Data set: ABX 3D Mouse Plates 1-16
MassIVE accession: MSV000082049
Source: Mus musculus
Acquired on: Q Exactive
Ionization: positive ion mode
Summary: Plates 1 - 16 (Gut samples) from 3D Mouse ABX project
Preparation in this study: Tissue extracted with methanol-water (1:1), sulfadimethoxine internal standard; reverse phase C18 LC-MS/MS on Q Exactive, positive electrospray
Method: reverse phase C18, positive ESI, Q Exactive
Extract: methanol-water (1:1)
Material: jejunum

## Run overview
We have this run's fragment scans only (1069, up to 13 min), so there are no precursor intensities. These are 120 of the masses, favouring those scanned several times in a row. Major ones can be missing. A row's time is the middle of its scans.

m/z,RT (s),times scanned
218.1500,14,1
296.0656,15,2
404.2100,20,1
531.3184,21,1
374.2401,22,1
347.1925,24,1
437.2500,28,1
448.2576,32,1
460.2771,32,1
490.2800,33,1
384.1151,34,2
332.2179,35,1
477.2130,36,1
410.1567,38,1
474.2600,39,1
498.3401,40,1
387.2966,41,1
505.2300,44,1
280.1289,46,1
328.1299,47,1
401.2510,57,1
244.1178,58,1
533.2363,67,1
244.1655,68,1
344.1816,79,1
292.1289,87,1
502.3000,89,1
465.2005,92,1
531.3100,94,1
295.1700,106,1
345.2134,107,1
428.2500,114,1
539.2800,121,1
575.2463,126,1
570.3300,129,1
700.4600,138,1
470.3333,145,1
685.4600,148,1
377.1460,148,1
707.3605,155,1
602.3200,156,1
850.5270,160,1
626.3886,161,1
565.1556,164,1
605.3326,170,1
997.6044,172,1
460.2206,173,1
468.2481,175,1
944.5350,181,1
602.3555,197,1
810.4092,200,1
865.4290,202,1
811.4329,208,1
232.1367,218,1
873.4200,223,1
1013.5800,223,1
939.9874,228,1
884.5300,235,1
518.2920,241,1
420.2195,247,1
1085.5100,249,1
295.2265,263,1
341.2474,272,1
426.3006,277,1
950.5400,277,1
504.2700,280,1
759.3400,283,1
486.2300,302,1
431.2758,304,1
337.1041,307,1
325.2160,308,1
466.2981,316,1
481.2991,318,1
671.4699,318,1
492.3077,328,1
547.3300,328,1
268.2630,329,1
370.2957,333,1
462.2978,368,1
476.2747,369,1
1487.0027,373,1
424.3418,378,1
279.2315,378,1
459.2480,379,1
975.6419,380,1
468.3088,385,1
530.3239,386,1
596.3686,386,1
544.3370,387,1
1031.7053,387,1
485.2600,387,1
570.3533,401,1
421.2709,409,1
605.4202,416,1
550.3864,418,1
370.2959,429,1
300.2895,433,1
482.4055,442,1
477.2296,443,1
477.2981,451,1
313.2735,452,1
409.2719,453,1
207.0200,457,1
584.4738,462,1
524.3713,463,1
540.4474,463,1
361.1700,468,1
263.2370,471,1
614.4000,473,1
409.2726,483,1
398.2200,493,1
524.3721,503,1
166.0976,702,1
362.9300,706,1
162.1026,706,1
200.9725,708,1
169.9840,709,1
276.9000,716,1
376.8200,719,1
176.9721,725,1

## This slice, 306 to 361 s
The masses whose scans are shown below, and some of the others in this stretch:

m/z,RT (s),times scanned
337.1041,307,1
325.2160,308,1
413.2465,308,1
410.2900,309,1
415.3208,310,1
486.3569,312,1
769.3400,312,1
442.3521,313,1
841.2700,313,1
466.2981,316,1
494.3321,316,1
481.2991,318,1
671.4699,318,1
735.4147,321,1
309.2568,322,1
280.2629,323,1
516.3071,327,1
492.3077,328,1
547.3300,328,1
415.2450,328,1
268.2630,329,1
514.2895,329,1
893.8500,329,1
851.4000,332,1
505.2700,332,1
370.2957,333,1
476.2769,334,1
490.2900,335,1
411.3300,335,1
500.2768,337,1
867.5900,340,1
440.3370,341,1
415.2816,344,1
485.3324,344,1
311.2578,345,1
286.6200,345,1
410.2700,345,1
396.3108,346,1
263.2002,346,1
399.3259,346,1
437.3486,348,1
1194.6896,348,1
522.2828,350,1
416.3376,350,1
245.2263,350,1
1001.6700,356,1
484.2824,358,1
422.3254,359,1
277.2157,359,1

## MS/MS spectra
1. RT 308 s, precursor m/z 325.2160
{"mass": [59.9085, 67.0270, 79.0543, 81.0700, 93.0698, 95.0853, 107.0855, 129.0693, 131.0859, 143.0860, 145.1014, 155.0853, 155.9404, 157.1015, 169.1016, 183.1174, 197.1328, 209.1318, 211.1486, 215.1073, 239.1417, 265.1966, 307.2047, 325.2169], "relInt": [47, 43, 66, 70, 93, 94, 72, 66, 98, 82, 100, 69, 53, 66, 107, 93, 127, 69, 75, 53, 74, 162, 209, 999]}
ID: Assigned product ions: 307.2047 C22H27O+, 197.1328 C15H17+, 169.1016 C13H13+, 145.1014 C11H13+. Composition C22H29O2+; not identified further. Class: Fatty Acyls.

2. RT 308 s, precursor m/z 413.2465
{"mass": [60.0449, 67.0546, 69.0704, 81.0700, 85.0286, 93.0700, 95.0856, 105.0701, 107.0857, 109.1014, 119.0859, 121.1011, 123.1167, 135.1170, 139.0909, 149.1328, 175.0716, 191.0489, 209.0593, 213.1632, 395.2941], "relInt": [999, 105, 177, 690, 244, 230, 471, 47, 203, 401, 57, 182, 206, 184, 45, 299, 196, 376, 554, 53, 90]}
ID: Peaks explained: 81.0700 C6H9+, 60.0449 C2H6NO+. C21H37N2O4S+; most likely C21H36N2O4S as [M+H]+. No structure assigned.
Candidates for C21H36N2O4S [M+H]+, with the chance of each:
- CC(C)=CCCC(C)=CCCC(C)=CCSCC(NC(=O)C(N)CO)C(=O)O (in silico) (21%)
- something else (79%)

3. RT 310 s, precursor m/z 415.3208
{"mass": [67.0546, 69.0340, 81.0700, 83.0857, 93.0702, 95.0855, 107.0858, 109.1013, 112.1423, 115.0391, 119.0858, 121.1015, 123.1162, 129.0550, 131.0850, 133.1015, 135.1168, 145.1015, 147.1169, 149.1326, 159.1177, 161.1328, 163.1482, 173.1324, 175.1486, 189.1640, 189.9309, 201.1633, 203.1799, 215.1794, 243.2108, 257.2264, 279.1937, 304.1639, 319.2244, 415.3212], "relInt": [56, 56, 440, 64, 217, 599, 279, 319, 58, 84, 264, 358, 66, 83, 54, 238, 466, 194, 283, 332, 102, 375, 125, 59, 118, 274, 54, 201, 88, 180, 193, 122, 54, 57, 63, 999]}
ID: Assigned ions: 161.1328 C12H17+, 135.1168 C10H15+, 95.0855 C7H11+, 81.0700 C6H9+. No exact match. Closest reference: Obeticholic acid, CCC1C(O)C2C3CCC(C(C)CCC(=O)O)C3(C)CCC2C2(C)CCC(O)CC12 ([M+H-H2O]+ 403.3207), shifted by +12.0000 (+C). Ion formula C27H43O3+. The scaffold is a hypothesis.

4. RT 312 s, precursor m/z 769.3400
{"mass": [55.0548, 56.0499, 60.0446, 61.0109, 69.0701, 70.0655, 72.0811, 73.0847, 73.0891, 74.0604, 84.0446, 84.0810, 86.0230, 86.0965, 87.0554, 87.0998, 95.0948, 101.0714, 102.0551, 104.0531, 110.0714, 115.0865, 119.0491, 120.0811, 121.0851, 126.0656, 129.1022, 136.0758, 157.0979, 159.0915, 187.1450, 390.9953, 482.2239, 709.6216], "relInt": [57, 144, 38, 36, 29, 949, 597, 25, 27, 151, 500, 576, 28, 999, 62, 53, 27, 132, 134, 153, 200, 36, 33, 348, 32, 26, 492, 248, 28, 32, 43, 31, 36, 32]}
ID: By mass alone: 86.0965 C5H12N+, 84.0810 C5H10N+, 84.0446 C4H6NO+, 72.0811 C4H10N+, 70.0655 C4H8N+. Commonly read as 86.0965 (leucine or isoleucine immonium), 84.0810 (lysine or pipecolate immonium), 84.0446 (glutamate or glutamine fragment), though other structures fit.

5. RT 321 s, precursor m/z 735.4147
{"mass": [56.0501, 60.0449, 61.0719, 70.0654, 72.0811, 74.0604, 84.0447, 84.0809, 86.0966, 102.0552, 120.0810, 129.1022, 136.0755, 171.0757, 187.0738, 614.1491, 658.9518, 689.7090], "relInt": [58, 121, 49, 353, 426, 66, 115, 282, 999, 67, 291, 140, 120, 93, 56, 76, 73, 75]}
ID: By mass alone: 120.0810 C8H10N+, 86.0966 C5H12N+, 84.0809 C5H10N+, 72.0811 C4H10N+, 70.0654 C4H8N+. Commonly read as 120.0810 (phenylalanine immonium), 86.0966 (leucine or isoleucine immonium), 84.0809 (lysine or pipecolate immonium), though other structures fit.

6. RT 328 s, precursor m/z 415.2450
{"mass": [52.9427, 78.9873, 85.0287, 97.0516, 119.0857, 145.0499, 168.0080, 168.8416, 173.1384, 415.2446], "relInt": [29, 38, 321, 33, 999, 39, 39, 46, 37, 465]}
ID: By mass alone: 119.0857 C9H11+, 85.0287 C4H5O2+. Ranked ion formulas (unconfirmed): C20H35N2O7+, score 0.13.

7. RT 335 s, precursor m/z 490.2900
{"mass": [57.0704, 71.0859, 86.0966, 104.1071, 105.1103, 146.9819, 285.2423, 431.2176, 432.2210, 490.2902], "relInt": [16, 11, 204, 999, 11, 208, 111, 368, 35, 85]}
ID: Peaks explained: 431.2176 C19H37NaO7P+, 104.1071 C5H14NO+. [M+Na]+ of LPC 14:0, C22H46NO7P; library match, given at the level the spectrum supports. Class: lysophosphatidylcholine.

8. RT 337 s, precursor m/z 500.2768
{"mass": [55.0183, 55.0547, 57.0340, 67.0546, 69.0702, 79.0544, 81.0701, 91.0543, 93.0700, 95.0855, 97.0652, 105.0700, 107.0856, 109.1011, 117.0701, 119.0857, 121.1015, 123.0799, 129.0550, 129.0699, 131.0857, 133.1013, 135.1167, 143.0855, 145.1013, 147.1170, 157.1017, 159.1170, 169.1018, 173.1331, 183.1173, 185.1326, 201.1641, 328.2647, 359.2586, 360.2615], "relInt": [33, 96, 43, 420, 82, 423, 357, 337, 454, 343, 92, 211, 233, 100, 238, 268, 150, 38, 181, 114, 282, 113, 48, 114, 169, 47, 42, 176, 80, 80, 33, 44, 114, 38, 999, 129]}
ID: Fragments: 359.2586 C23H35O3+, 93.0700 C7H9+, 79.0544 C6H7+. Fragments are those of a lysophosphatidylethanolamine. Mass fits LPE 20:5, C25H42NO7P, as [M+H]+.

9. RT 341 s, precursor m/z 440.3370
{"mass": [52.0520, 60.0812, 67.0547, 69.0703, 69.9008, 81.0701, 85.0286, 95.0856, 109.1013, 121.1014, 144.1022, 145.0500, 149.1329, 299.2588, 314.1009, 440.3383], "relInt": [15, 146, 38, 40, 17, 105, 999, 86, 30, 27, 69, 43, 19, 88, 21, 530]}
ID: Peaks explained: 85.0286 C4H5O2+, 81.0701 C6H9+, 60.0812 C3H10N+. Fragments are those of a acylcarnitine. Mass fits CAR 18:2;O, C25H45NO5, as [M+H]+.

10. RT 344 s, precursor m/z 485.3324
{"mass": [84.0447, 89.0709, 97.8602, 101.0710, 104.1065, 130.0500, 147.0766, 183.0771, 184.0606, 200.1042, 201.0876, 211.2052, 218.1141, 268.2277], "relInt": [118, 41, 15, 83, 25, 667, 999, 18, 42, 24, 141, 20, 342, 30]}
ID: Assigned ions: 218.1141 C8H16N3O4+, 147.0766 C5H11N2O3+, 130.0500 C5H8NO3+. Composition C24H45N4O6+; not identified further. Class: Carboxylic acids and derivatives.

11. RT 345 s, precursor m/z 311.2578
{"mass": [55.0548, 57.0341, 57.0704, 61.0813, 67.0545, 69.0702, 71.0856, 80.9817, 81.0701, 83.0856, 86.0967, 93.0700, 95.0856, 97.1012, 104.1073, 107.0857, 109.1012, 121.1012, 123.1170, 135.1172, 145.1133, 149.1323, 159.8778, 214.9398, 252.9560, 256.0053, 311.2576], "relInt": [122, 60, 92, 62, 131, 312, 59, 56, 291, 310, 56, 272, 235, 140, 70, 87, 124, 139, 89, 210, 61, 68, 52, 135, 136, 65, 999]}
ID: Fragment formulas: 93.0700 C7H9+, 83.0856 C6H11+, 81.0701 C6H9+, 69.0702 C5H9+. Formula only (level 4): ion C19H35O3+; adduct uncertain.

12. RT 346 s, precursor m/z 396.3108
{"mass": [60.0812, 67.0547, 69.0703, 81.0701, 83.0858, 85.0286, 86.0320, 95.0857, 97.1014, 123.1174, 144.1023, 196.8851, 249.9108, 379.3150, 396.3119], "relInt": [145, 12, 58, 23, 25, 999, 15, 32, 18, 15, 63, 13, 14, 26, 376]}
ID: Assigned product ions: 85.0286 C4H5O2+, 60.0812 C3H10N+. Composition C23H42NO4+; not identified further. Class: Fatty Acyls.

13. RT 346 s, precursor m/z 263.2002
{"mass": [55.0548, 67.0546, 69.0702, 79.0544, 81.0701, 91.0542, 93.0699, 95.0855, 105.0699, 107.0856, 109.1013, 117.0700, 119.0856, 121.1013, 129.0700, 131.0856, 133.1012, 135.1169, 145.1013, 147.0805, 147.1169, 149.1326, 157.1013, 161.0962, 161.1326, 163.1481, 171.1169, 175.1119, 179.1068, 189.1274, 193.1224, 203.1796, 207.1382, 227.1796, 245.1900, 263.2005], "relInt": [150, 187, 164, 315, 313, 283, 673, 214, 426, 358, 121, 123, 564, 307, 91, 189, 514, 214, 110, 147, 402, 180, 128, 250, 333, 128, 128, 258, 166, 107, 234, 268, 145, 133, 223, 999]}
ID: Peaks explained: 119.0856 C9H11+, 93.0699 C7H9+. Composition C17H27O2+; not identified further.

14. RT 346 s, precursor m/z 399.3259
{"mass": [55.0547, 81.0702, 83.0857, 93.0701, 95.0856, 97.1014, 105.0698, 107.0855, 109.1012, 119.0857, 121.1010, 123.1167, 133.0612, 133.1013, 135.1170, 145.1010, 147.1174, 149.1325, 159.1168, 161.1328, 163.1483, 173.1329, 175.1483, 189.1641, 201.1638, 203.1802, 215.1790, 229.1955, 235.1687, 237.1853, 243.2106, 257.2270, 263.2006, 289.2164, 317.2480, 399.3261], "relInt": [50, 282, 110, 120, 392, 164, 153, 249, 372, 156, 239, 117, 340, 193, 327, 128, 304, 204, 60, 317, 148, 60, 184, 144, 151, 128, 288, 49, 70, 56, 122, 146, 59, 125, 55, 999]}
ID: Fragments: 109.1012 C8H13+, 95.0856 C7H11+. Composition C27H43O2+; not identified further. Class: Steroids and steroid derivatives.
Candidates, with the chance of each:
- 3beta,7beta-Dihydroxy-5beta-cholestan-26-oic acid, CC(CCCC(C)C1CCC2C3C(O)CC4CC(O)CCC4(C)C3CCC12C)C(=O)O as [M+H-2H2O]+ (15%)
- 3-hydroxy-5-cholestenoic acid, CC(CCCC(C)C1CCC2C3CC=C4CC(O)CCC4(C)C3CCC12C)C(=O)O as [M+H-H2O]+ (4%)
- something else (81%)

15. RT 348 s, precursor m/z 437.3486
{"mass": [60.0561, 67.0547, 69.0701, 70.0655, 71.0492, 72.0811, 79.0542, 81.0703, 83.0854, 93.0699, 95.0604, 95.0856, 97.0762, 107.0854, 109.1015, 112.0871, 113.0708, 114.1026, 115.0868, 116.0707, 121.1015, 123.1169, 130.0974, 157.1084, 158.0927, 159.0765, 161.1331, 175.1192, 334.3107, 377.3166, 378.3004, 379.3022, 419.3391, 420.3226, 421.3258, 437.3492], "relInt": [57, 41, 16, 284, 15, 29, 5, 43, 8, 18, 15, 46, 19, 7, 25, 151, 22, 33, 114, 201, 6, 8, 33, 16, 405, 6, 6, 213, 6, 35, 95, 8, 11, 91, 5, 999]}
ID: Assigned ions: 175.1192 C6H15N4O2+, 158.0927 C6H12N3O2+, 70.0655 C4H8N+. C24H45N4O3+; most likely C24H44N4O3 as [M+H]+. No structure assigned. Class: Carboxylic acids and derivatives.

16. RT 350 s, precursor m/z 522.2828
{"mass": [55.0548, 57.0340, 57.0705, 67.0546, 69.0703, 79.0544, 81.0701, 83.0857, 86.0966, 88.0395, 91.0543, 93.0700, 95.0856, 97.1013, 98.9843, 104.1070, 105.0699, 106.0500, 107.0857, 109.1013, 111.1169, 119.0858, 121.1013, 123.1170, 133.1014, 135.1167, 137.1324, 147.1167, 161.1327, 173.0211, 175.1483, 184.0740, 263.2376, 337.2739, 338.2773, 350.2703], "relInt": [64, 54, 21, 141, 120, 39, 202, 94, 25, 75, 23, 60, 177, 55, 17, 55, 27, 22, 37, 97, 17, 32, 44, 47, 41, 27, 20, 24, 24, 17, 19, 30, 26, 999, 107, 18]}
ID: Fragments: 337.2739 C21H37O3+, 95.0856 C7H11+, 81.0701 C6H9+. Composition C24H45NO9P+; not identified further. Class: Glycerophospholipids.

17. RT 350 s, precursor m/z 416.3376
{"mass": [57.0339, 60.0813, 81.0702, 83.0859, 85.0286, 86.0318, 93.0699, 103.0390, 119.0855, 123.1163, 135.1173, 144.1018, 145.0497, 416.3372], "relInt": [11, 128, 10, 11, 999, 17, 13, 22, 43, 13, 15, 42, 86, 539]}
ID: Fragments: 145.0497 C6H9O4+, 85.0286 C4H5O2+, 60.0813 C3H10N+. acylcarnitine; CAR 16:0;O; C23H45NO5; [M+H]+.

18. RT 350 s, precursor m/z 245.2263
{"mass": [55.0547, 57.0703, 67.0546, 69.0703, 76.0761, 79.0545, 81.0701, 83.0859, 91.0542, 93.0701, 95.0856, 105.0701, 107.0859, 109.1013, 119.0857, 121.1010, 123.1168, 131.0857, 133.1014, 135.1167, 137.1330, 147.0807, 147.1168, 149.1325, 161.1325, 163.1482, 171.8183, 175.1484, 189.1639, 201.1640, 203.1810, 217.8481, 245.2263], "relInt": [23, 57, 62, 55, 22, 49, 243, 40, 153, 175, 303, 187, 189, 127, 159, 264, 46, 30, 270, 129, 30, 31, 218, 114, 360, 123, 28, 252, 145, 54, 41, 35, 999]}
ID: Assigned ions: 161.1325 C12H17+, 133.1014 C10H13+, 121.1010 C9H13+, 95.0856 C7H11+. Composition C18H29+; not identified further.

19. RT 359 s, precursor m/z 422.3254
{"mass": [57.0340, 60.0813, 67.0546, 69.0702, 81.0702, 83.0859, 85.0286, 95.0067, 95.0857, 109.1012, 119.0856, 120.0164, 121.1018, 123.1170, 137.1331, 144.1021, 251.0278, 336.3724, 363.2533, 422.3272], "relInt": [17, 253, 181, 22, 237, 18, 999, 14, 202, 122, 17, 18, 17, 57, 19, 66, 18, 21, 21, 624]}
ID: Fragments: 109.1012 C8H13+, 95.0857 C7H11+, 85.0286 C4H5O2+, 81.0702 C6H9+, 67.0546 C5H7+, 60.0813 C3H10N+. Lipid: CAR 18:3 (C25H43NO4, [M+H]+).

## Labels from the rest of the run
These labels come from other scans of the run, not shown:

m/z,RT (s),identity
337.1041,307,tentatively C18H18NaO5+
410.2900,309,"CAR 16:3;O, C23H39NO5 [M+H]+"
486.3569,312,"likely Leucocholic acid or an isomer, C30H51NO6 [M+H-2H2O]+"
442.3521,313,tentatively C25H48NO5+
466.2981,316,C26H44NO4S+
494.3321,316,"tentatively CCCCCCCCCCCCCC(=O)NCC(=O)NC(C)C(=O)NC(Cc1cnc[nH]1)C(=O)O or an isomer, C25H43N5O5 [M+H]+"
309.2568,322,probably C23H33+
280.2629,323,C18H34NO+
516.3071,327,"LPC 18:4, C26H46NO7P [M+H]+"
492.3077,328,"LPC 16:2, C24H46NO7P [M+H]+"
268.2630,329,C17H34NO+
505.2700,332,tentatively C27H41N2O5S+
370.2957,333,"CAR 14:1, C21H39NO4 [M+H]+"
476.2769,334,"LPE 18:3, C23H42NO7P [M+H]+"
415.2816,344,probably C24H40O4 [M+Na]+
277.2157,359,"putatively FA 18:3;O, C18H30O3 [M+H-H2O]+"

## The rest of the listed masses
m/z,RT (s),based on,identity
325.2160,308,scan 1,C22H29O2+
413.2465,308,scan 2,probably C21H36N2O4S [M+H]+
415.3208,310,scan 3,C27H43O3+
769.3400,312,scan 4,unassigned
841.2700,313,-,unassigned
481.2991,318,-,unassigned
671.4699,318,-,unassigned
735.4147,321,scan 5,unassigned
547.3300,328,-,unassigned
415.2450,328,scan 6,unassigned
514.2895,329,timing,probably [M+Na]+ of the molecule that gives 492.3077 (LPC 16:2)
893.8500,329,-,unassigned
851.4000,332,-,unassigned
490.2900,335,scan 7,"putatively LPC 14:0, C22H46NO7P [M+Na]+"
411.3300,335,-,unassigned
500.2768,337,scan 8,"LPE 20:5, C25H42NO7P [M+H]+"
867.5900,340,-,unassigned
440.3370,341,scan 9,"CAR 18:2;O, C25H45NO5 [M+H]+"
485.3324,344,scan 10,C24H45N4O6+
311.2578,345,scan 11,C19H35O3+
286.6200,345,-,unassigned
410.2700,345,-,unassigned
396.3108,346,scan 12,C23H42NO4+
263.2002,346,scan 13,C17H27O2+
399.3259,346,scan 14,C27H43O2+
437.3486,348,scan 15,probably C24H44N4O3 [M+H]+
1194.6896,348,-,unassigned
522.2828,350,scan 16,C24H45NO9P+
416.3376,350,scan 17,"CAR 16:0;O, C23H45NO5 [M+H]+"
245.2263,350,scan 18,C18H29+
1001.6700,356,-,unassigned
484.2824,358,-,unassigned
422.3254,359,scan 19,"CAR 18:3, C25H43NO4 [M+H]+"

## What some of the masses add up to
- At 328 s, 2 masses probably come from one molecule, LPC 16:2 (C24H46NO7P): 492.3077 [M+H]+ and 514.2895 [M+Na]+.